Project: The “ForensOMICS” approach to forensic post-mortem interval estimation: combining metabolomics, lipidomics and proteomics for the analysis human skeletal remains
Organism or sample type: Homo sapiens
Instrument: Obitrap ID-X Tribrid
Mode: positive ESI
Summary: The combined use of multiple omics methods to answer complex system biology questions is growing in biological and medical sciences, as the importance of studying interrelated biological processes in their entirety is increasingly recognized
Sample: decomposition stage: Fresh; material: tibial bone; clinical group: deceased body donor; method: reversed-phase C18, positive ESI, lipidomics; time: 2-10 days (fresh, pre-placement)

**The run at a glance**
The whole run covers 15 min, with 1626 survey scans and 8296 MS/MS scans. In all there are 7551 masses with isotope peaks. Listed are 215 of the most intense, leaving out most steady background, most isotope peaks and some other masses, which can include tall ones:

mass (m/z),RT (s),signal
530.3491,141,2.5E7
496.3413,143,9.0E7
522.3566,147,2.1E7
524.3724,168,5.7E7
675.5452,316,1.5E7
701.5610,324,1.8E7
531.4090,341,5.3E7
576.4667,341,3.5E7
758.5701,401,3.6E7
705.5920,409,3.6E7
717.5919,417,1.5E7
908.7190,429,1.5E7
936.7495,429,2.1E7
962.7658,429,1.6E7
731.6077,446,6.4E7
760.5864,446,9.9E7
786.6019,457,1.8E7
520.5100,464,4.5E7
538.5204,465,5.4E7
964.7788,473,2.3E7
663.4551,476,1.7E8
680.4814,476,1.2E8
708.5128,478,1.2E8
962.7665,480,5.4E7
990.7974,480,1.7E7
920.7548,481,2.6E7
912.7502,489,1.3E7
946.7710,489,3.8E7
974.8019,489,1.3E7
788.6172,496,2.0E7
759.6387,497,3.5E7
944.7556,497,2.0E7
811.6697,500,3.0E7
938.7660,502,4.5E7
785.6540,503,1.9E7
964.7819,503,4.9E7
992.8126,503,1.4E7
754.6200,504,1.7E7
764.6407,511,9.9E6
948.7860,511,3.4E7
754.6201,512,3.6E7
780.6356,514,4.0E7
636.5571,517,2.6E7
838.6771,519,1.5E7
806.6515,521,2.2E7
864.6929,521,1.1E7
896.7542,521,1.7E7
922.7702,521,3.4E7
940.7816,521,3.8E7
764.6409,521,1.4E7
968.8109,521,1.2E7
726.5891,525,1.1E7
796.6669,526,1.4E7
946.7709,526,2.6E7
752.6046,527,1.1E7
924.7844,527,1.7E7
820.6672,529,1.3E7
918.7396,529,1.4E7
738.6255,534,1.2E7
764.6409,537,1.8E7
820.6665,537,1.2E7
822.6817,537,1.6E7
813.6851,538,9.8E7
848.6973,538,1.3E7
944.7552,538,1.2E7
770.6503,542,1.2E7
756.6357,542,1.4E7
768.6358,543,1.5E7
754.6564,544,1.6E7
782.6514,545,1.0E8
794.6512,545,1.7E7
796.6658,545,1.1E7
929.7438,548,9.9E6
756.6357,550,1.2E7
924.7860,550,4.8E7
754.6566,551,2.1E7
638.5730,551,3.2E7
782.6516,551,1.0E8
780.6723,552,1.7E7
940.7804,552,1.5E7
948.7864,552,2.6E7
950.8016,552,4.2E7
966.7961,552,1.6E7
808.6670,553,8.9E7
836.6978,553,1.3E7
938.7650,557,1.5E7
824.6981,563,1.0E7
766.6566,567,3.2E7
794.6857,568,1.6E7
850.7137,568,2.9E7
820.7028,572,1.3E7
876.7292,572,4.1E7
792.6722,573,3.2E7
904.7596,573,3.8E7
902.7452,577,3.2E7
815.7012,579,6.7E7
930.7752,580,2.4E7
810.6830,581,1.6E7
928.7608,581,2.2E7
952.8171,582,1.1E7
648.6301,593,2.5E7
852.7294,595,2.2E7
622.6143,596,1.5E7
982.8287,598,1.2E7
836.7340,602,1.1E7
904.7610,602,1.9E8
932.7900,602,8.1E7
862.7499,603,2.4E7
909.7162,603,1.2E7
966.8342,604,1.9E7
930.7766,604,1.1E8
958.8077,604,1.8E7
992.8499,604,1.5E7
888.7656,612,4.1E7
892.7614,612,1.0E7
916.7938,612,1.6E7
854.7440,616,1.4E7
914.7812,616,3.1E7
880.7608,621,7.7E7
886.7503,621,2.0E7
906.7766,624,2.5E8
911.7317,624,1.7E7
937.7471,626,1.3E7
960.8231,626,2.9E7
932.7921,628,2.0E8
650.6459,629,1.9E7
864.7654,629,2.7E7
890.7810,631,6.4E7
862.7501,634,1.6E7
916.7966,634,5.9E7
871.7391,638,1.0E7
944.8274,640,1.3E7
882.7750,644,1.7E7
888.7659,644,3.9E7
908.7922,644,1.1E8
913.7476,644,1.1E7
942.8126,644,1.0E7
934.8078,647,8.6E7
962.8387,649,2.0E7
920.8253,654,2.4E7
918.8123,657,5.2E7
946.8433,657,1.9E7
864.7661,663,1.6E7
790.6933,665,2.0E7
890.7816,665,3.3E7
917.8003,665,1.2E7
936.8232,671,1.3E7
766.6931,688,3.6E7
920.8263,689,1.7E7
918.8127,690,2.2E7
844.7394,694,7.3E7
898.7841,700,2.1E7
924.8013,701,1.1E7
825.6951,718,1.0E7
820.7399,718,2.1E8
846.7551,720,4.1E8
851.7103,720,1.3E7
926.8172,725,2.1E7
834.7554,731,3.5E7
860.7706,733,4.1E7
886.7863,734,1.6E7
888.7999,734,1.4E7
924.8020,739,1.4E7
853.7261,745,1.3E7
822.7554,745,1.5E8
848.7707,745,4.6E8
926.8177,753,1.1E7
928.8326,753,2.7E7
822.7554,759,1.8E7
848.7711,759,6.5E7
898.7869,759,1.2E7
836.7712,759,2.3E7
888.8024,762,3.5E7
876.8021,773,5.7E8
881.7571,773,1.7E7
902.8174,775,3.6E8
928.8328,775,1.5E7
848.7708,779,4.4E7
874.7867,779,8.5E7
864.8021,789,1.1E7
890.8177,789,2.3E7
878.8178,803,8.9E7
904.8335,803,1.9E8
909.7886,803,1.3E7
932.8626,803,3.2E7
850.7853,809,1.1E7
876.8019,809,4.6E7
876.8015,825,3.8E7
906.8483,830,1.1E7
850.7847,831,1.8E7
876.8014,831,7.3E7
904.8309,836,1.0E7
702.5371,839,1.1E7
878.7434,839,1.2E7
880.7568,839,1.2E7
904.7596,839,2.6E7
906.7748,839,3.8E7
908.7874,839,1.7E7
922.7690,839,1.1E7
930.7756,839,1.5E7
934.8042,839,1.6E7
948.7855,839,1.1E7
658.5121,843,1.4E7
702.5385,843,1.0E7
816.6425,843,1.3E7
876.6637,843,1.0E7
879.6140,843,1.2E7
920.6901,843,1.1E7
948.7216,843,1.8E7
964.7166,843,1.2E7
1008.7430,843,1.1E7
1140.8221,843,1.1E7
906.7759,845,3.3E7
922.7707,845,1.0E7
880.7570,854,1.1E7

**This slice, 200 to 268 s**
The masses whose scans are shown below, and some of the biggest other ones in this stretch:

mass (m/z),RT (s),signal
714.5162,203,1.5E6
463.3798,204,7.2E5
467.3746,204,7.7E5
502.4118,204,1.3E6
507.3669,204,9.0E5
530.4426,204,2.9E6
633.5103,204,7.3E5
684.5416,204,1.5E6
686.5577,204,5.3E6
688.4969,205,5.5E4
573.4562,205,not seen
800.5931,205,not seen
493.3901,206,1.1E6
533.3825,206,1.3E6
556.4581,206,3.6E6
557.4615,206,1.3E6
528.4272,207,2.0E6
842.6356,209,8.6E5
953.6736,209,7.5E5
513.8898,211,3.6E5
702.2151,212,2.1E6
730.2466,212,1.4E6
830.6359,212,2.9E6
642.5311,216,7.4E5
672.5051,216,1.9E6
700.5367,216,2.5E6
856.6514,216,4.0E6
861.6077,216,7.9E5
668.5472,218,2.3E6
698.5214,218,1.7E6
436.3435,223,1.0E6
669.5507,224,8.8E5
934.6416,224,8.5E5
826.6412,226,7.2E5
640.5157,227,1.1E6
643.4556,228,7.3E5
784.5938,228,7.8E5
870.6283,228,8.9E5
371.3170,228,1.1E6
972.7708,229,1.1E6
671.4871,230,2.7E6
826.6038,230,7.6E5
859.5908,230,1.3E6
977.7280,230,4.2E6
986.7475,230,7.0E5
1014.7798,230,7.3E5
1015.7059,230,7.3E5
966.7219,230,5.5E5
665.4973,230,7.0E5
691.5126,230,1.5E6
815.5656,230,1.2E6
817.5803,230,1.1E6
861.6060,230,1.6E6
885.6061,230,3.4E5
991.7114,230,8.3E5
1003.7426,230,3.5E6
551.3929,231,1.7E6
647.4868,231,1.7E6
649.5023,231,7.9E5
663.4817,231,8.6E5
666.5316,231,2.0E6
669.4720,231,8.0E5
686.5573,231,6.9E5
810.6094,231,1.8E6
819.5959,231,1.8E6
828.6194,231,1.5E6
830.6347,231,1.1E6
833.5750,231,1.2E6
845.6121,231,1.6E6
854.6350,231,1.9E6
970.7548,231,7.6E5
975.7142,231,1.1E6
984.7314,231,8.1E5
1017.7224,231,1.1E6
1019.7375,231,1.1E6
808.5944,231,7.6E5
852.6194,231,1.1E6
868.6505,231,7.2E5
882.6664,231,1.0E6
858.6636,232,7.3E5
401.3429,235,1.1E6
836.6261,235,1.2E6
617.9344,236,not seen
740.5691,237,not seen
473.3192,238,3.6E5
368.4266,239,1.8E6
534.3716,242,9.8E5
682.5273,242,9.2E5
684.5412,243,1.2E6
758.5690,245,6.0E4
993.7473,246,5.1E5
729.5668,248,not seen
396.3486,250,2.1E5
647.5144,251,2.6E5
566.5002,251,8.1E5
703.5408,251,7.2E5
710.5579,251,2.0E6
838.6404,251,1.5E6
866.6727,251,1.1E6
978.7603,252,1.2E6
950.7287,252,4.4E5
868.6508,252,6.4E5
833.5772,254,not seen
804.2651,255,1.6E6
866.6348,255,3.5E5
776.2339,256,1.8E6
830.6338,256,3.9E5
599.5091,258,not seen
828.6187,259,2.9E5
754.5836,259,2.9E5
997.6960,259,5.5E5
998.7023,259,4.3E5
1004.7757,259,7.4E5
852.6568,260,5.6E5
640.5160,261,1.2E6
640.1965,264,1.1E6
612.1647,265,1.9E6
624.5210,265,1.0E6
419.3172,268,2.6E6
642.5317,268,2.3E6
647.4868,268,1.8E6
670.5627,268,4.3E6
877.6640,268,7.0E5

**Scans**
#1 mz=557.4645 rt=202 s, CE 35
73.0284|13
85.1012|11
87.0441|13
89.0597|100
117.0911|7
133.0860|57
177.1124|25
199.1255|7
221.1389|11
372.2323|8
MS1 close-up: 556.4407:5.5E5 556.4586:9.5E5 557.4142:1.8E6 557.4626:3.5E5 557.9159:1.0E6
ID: Fragments with one fitting formula: 117.0911 C6H13O2+, 89.0597 C4H9O2+, 87.0441 C4H7O2+, 85.1012 C6H13+, 73.0284 C3H5O2+. The spectrum may be mixed.

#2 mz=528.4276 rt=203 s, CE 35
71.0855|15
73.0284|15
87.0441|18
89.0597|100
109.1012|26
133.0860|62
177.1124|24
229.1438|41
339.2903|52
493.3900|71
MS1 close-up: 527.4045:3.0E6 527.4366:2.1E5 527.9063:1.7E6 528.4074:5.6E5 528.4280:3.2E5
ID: Ion formula probably C30H58NO6+. The spectrum may be mixed.
Assigned peaks: m/z 71.0855 C5H11+ | m/z 73.0284 C3H5O2+ | m/z 87.0441 C4H7O2+ | m/z 109.1012 C8H13+ | m/z 229.1438 C12H21O4+ | m/z 339.2903 C21H39O3+ | m/z 493.3900 C30H53O5+

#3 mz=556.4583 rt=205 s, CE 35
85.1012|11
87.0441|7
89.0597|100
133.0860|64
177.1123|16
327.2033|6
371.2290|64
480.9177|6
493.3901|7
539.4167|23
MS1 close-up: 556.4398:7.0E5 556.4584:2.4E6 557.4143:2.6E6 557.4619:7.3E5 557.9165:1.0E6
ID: Fragments with one fitting formula: 89.0597 C4H9O2+, 87.0441 C4H7O2+, 85.1012 C6H13+.

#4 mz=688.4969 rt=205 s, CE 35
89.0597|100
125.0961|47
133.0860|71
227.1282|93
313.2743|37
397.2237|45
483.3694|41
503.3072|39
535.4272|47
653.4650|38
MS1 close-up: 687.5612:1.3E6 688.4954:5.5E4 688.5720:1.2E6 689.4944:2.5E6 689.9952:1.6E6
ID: Fragments with one fitting formula: 125.0961 C8H13O+, 89.0597 C4H9O2+. The spectrum may be mixed.

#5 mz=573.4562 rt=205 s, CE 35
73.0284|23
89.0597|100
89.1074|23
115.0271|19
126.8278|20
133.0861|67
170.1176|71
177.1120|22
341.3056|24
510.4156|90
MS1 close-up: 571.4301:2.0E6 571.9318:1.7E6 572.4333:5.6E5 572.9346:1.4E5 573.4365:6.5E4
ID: Fragments with one fitting formula: 170.1176 C9H16NO2+, 89.1074 C4H13N2+, 89.0597 C4H9O2+, 73.0284 C3H5O2+.

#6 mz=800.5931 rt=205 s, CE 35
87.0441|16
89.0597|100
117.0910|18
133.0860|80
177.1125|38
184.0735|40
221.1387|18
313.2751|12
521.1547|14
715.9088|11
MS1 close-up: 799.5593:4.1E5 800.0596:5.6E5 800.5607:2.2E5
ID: Fragments with one fitting formula: 117.0910 C6H13O2+, 89.0597 C4H9O2+, 87.0441 C4H7O2+.

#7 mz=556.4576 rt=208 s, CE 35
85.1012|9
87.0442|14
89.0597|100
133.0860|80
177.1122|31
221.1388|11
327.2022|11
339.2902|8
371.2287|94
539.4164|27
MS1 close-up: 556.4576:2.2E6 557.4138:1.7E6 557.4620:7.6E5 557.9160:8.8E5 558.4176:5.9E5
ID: Fragments with one fitting formula: 89.0597 C4H9O2+, 87.0442 C4H7O2+, 85.1012 C6H13+.

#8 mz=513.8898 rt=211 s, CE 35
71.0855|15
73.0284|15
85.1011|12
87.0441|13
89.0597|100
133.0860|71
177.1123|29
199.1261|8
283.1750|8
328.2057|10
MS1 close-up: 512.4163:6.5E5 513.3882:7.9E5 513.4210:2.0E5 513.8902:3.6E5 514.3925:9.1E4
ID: Fragments with one fitting formula: 89.0597 C4H9O2+, 87.0441 C4H7O2+, 85.1011 C6H13+, 73.0284 C3H5O2+, 71.0855 C5H11+. The spectrum may be mixed.

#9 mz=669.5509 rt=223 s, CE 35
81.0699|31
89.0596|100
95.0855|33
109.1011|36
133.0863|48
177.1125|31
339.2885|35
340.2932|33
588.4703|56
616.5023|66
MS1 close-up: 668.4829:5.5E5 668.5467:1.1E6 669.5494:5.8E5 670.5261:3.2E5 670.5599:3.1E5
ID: Ion formula probably C39H74NO7+. What was isolated is the M+1 isotope of that ion.

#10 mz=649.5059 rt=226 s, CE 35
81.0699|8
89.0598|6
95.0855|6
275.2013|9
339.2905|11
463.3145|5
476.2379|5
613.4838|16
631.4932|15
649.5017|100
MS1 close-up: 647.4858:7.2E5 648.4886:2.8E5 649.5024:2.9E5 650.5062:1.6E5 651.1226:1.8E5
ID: Ion formula probably C39H69O7+.
Possible structures for C39H68O7 [M+H]+ (probability): 32% Uvaricin, CCCCCCCCCCC(OC(C)=O)C1CCC(C2CCC(C(O)CCCCCCCCCCCCC3=CC(C)OC3=O)O2)O1 | 4% CCCCCCCCCCCCC=CCCC(O)C1CCC(C2CCC(CCCCCCC(O)CC3=CC(C)OC3=O)O2)OCO1 | 4% CCCCCCCCCCCCC=CCCC1OCOC1CCC(O)C1CCC(CCCCCCC(O)CC2=CC(C)OC2=O)O1 | 3% CCCCCCCCCCC(O)C1CCC(C2CCC(C(CCCCCCCCCCCCC3=CC(C)OC3=O)OC(C)=O)O2)O1 | 57% none of these
Assigned peaks: m/z 81.0699 C6H9+ | m/z 95.0855 C7H11+ | m/z 275.2013 C18H27O2+ | m/z 339.2905 C21H39O3+ | m/z 613.4838 C39H65O5+ | m/z 631.4932 C39H67O6+ | m/z 649.5017 C39H69O7+ precursor

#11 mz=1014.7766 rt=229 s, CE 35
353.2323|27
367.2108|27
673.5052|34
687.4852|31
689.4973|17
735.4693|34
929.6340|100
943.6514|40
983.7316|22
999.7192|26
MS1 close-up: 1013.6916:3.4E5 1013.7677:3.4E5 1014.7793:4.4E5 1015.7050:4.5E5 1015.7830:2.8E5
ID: Neutral losses: CH5N to 983.7316.

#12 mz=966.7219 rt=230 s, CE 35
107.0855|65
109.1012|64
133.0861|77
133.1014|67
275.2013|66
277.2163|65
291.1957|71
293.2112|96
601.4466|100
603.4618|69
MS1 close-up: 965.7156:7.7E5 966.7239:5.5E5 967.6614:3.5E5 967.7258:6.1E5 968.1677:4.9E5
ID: Fragments with one fitting formula: 109.1012 C8H13+, 107.0855 C8H11+.

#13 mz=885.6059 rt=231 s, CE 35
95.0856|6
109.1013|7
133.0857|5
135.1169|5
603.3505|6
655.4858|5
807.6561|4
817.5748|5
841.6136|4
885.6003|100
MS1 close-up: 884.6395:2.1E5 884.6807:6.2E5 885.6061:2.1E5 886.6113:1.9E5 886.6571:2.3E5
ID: Neutral losses: CO2 to 841.6136. Fragments with one fitting formula: 109.1013 C8H13+, 95.0856 C7H11+.

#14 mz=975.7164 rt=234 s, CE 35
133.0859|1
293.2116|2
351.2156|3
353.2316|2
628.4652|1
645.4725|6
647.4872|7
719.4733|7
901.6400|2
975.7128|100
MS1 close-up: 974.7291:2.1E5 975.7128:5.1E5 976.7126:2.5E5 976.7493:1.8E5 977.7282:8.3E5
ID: Not annotated.

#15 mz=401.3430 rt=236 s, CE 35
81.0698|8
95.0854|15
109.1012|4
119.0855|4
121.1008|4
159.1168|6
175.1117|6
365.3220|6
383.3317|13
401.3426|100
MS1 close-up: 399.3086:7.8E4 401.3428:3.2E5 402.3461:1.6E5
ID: Tentative: 7-Oxocholesterol (C27H44O2, [M+H]+), CC(C)CCCC(C)C1CCC2C3C(=O)C=C4CC(O)CCC4(C)C3CCC12C, or a close isomer.
Assigned peaks: m/z 81.0698 C6H9+ | m/z 95.0854 C7H11+ | m/z 109.1012 C8H13+ | m/z 119.0855 C9H11+ | m/z 159.1168 C12H15+ | m/z 175.1117 C12H15O+ | m/z 383.3317 C27H43O+ | m/z 401.3426 C27H45O2+ precursor

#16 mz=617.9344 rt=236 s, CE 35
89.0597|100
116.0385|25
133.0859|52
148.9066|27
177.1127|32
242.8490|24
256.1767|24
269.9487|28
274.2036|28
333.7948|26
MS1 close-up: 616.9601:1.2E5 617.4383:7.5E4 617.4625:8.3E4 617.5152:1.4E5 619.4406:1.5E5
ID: Fragments with one fitting formula: 89.0597 C4H9O2+.

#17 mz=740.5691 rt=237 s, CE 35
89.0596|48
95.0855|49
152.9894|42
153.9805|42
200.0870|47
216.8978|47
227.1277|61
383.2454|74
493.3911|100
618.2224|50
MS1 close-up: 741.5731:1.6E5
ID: Fragments with one fitting formula: 95.0855 C7H11+, 89.0596 C4H9O2+.

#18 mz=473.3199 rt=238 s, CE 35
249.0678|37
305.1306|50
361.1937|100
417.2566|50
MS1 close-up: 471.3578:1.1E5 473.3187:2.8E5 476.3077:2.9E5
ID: Ion C29H46O3P+, likely [M+H]+ of C29H45O3P; structure open. Likely class: Benzene and substituted derivatives.
Possible structures for C29H45O3P [M+H]+ (probability): 25% CC(C)(C)c1ccc(OP(C)(=O)Oc2ccc(C(C)(C)C)cc2C(C)(C)C)c(C(C)(C)C)c1 | 14% bis(2,4-ditert-butylphenyl) methyl phosphite, COP(Oc1ccc(C(C)(C)C)cc1C(C)(C)C)Oc1ccc(C(C)(C)C)cc1C(C)(C)C | 11% Cc1cc(C(C)(C)C)c(OP(O)Oc2ccc(C(C)(C)C)cc2C(C)(C)C)c(C(C)(C)C)c1 | 50% none of these
Assigned peaks: m/z 249.0678 C13H14O3P+ | m/z 305.1306 C17H22O3P+ | m/z 361.1937 C21H30O3P+ | m/z 417.2566 C25H38O3P+

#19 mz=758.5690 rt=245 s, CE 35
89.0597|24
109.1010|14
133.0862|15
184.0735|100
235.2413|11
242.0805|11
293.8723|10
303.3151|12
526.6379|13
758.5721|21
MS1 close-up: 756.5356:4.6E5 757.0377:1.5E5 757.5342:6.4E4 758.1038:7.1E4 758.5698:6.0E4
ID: Lipid PC 34:2 (C42H80NO8P, [M+H]+); chains and positions are not fixed.
Assigned peaks: m/z 109.1010 C8H13+ | m/z 184.0735 C5H15NO4P+ | m/z 235.2413 C17H31+ | m/z 242.0805 C14H12NO3+ | m/z 758.5721 C42H81NO8P+ precursor

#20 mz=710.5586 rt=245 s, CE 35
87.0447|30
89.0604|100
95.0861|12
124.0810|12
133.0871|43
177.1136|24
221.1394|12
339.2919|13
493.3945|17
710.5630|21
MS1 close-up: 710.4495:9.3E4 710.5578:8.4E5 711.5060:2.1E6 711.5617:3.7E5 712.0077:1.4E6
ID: Ion formula probably C41H76NO8+. A better scan would help confirm this.
Assigned peaks: m/z 87.0447 C4H7O2+ | m/z 95.0861 C7H11+ | m/z 339.2919 C24H37N+• | m/z 710.5630 C41H76NO8+ precursor

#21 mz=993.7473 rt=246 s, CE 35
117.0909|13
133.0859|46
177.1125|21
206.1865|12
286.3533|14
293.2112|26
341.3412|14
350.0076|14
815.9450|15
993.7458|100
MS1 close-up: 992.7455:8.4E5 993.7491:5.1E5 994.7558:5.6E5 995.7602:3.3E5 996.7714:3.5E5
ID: Fragments with one fitting formula: 117.0909 C6H13O2+.

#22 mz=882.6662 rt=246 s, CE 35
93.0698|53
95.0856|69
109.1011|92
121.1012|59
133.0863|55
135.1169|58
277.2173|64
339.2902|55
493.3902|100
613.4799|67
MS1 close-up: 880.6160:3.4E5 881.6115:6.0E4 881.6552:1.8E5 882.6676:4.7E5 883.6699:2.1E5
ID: Fragments with one fitting formula: 109.1011 C8H13+, 95.0856 C7H11+, 93.0698 C7H9+.

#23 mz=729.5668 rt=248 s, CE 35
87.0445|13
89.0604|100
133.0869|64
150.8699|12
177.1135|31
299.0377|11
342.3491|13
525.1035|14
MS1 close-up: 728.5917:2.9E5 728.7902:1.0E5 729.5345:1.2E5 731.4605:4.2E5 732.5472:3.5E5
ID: Fragments with one fitting formula: 89.0604 C4H9O2+, 87.0445 C4H7O2+.

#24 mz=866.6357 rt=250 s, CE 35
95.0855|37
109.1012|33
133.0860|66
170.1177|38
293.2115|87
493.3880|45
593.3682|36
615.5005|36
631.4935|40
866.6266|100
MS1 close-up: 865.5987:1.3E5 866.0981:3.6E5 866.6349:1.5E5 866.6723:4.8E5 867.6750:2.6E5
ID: Fragments with one fitting formula: 170.1177 C9H16NO2+, 109.1012 C8H13+, 95.0855 C7H11+. The spectrum may be mixed.

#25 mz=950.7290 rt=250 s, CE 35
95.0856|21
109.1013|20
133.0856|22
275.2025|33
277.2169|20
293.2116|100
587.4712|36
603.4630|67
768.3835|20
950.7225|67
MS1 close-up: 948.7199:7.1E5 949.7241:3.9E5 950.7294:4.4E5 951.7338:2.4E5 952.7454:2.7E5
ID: Fragments with one fitting formula: 109.1013 C8H13+, 95.0856 C7H11+.

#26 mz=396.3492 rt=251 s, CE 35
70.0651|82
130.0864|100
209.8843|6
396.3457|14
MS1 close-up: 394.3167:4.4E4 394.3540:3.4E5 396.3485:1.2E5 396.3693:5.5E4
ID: Ion formula probably C24H46NO3+. A better scan would help confirm this.
Possible structures for C24H45NO3 [M+H]+ (probability): 10% CCCCCCCCCCCCCCOC(=O)C1CCCN1C(=O)CCCC | 90% none of these
Assigned peaks: m/z 70.0651 C4H8N+ | m/z 130.0864 C6H12NO2+ | m/z 396.3457 C24H46NO3+ precursor

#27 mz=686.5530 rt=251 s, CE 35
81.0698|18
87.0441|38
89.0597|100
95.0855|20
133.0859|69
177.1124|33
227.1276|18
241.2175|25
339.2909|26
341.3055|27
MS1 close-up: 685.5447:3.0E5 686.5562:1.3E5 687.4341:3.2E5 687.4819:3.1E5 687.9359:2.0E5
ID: Fragments with one fitting formula: 95.0855 C7H11+, 89.0597 C4H9O2+, 87.0441 C4H7O2+, 81.0698 C6H9+. The spectrum may be mixed.

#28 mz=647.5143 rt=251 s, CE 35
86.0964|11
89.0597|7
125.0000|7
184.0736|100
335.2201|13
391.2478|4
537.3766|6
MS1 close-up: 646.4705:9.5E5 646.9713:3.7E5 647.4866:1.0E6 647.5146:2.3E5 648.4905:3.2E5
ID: Fragments with one fitting formula: 89.0597 C4H9O2+, 86.0964 C5H12N+. The spectrum may be mixed.

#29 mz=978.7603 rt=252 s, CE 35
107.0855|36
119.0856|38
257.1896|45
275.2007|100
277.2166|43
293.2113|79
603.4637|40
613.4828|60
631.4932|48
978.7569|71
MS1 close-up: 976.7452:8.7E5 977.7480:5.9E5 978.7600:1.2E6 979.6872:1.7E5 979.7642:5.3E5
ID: Fragments with one fitting formula: 119.0856 C9H11+, 107.0855 C8H11+.

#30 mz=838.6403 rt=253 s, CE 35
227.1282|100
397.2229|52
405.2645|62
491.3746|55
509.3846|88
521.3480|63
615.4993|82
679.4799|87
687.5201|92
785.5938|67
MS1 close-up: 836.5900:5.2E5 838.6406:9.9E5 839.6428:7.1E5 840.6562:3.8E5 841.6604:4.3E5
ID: Unassigned.

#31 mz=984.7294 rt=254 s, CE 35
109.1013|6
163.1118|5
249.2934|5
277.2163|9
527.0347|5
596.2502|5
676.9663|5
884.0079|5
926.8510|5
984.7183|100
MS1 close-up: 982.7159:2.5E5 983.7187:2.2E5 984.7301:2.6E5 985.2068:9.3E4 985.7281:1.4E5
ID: Fragments with one fitting formula: 163.1118 C11H15O+, 109.1013 C8H13+.

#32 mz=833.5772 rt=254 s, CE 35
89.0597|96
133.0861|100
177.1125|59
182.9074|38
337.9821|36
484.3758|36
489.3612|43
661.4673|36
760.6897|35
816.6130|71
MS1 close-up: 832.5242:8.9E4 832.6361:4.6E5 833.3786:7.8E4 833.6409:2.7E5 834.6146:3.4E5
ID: Fragments with one fitting formula: 89.0597 C4H9O2+.

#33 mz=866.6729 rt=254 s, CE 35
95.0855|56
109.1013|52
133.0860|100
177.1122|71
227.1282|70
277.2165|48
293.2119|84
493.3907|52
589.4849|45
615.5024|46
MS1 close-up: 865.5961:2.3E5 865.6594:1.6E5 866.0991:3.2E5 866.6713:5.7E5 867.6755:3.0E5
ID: Fragments with one fitting formula: 109.1013 C8H13+, 95.0855 C7H11+.

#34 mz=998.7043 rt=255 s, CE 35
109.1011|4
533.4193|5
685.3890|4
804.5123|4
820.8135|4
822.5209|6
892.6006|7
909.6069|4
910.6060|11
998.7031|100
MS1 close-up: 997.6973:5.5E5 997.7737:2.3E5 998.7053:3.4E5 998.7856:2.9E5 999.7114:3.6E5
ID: Fragments with one fitting formula: 109.1011 C8H13+.

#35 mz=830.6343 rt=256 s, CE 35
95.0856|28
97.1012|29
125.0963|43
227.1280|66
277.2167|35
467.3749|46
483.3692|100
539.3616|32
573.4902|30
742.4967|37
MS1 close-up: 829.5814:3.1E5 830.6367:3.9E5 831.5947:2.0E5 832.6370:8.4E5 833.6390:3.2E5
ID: Fragments with one fitting formula: 125.0963 C8H13O+, 97.1012 C7H13+, 95.0856 C7H11+.

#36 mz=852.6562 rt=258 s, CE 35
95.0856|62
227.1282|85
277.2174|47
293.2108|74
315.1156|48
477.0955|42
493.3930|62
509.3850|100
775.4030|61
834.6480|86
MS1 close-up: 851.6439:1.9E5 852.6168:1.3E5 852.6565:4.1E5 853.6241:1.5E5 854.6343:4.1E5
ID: Fragments with one fitting formula: 95.0856 C7H11+.

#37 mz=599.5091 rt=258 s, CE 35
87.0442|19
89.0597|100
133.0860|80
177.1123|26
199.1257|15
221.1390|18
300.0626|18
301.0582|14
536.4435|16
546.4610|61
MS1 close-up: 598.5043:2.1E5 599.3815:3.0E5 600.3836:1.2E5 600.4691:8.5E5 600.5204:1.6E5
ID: Fragments with one fitting formula: 89.0597 C4H9O2+, 87.0442 C4H7O2+.

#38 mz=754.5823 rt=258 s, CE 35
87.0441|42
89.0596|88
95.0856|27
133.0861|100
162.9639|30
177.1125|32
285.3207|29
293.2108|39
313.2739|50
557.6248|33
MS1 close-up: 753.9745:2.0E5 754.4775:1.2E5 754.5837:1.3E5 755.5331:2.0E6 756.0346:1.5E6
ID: Formula candidates: C43H80NO9+ 0.55; C41H81NNaO9+ 0.13. If right, neutral C43H79NO9, [M+H]+. Assuming C43H80NO9+: assigned ions: 313.2739 C19H37O3+, 293.2108 C18H29O3+, 95.0856 C7H11+, 87.0441 C4H7O2+. The spectrum may be mixed.

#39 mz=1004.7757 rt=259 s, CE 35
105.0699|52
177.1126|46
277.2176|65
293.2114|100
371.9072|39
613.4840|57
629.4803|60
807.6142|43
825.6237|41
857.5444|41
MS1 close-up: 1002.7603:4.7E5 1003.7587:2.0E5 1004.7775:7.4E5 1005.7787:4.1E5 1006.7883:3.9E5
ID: Fragments with one fitting formula: 105.0699 C8H9+.

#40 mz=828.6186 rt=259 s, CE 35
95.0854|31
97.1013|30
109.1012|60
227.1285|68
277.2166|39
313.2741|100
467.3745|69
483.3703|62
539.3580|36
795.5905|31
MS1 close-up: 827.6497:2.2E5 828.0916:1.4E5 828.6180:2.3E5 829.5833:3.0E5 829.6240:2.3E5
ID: Fragments with one fitting formula: 109.1012 C8H13+, 97.1013 C7H13+, 95.0854 C7H11+.

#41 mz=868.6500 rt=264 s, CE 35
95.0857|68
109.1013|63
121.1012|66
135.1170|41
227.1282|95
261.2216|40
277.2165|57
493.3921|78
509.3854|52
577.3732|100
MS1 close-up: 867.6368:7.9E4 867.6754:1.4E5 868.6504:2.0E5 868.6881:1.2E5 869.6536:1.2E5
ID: Fragments with one fitting formula: 109.1013 C8H13+, 95.0857 C7H11+.

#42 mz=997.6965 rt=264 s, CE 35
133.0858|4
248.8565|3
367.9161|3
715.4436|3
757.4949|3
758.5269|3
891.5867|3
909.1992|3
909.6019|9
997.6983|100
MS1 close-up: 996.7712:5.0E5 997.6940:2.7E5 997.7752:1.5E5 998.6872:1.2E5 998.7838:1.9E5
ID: Ion formula probably C57H98NaO12+. Another ion of the same compound would help confirm this.

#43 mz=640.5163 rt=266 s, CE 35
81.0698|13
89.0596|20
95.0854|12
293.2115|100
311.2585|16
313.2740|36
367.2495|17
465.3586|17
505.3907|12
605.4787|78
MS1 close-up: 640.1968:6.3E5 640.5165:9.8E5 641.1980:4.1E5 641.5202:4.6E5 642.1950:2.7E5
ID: Ion C37H70NO7+, likely [M+NH4]+ of C37H66O7; structure open. The spectrum may be mixed.
Assigned peaks: m/z 81.0698 C6H9+ | m/z 95.0854 C7H11+ | m/z 293.2115 C18H29O3+ | m/z 311.2585 C19H35O3+ | m/z 313.2740 C19H37O3+ | m/z 367.2495 C21H35O5+ | m/z 465.3586 C28H49O5+ | m/z 605.4787 C37H65O6+

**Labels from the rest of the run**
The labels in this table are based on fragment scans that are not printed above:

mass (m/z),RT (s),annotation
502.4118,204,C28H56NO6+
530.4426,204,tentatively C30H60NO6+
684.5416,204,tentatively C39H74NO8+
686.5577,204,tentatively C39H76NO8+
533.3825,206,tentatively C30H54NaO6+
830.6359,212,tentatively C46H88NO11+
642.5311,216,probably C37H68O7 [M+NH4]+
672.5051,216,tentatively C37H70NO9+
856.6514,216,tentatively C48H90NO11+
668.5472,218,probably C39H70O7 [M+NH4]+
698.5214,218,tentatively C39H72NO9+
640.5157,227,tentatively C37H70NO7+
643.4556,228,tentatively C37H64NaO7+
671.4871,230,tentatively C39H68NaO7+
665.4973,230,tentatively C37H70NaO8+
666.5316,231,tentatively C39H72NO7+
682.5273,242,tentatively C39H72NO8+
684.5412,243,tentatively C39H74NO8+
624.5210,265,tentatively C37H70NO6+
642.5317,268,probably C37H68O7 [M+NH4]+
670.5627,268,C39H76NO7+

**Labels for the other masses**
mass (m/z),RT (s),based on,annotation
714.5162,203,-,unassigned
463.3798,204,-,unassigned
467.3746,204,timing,probably [M+H-H2O]+ of the molecule that gives 502.4118 (C28H52O6)
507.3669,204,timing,probably [M+Na]+ of the molecule that gives 502.4118 (C28H52O6)
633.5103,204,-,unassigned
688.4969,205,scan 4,unassigned
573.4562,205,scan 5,unassigned
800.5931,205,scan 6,unassigned
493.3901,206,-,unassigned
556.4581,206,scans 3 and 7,unassigned
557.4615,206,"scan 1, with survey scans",probably an isotope peak of 556.4581
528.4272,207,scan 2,tentatively C30H58NO6+ (the spectrum may be mixed)
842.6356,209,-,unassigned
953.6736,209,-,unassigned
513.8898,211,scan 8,unassigned
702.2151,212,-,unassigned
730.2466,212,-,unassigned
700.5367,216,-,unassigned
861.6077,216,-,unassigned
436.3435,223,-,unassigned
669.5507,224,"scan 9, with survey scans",probably an isotope peak of 668.5472
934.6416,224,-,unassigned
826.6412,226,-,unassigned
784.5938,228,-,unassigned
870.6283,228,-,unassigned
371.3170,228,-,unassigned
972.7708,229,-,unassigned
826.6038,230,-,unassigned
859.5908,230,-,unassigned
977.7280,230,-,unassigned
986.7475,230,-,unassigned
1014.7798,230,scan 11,unassigned
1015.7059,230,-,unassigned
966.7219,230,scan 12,unassigned
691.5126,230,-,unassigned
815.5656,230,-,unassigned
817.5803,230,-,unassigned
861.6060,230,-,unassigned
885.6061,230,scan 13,unassigned
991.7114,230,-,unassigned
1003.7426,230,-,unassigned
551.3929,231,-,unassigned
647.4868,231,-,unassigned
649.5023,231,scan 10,tentatively C39H69O7+
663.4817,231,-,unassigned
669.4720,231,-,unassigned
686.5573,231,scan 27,unassigned
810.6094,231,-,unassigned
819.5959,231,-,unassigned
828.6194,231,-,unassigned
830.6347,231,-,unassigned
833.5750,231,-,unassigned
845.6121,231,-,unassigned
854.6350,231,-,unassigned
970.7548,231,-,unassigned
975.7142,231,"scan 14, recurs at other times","unassigned (perhaps background, or a peak's tail)"
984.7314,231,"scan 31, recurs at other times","unassigned (perhaps background, or a peak's tail)"
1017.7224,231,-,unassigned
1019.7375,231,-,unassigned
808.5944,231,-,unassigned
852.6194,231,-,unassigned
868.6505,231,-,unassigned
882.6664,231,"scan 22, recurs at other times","unassigned (perhaps background, or a peak's tail)"
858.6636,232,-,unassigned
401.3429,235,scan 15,"tentatively 7-Oxocholesterol or an isomer, C27H44O2 [M+H]+"
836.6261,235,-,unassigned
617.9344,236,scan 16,unassigned
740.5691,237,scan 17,unassigned
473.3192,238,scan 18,probably C29H45O3P [M+H]+
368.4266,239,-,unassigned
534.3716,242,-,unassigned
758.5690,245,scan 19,"PC 34:2, C42H80NO8P [M+H]+"
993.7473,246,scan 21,unassigned
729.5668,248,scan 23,unassigned
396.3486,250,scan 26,tentatively C24H46NO3+
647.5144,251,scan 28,unassigned
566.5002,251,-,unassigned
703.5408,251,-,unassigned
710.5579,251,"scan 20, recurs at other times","tentatively C41H76NO8+ (perhaps background, or a peak's tail)"
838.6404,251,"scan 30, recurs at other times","unassigned (perhaps background, or a peak's tail)"
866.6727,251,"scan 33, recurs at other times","unassigned (perhaps background, or a peak's tail)"
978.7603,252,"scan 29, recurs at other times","unassigned (perhaps background, or a peak's tail)"
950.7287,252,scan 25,unassigned
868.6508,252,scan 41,unassigned
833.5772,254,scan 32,unassigned
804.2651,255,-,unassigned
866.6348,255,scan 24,unassigned
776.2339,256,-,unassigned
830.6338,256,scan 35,unassigned
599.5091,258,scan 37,unassigned
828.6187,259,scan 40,unassigned
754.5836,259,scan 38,unassigned
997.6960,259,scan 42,tentatively C57H98NaO12+
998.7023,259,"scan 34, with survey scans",probably an isotope peak of 997.6960
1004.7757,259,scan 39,unassigned
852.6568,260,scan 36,unassigned
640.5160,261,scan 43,probably C37H66O7 [M+NH4]+ (the spectrum may be mixed)
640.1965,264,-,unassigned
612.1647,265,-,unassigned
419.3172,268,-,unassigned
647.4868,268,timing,probably [M+Na]+ of the molecule that gives 642.5317 (C37H68O7)
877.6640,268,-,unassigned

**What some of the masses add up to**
- At 204 s, 3 masses probably come from one molecule, C28H52O6: 502.4118 [M+NH4]+, 507.3669 [M+Na]+ and 467.3746 [M+H-H2O]+.
- At 268 s, 2 masses probably come from one molecule, C37H68O7: 642.5317 [M+NH4]+ and 647.4868 [M+Na]+.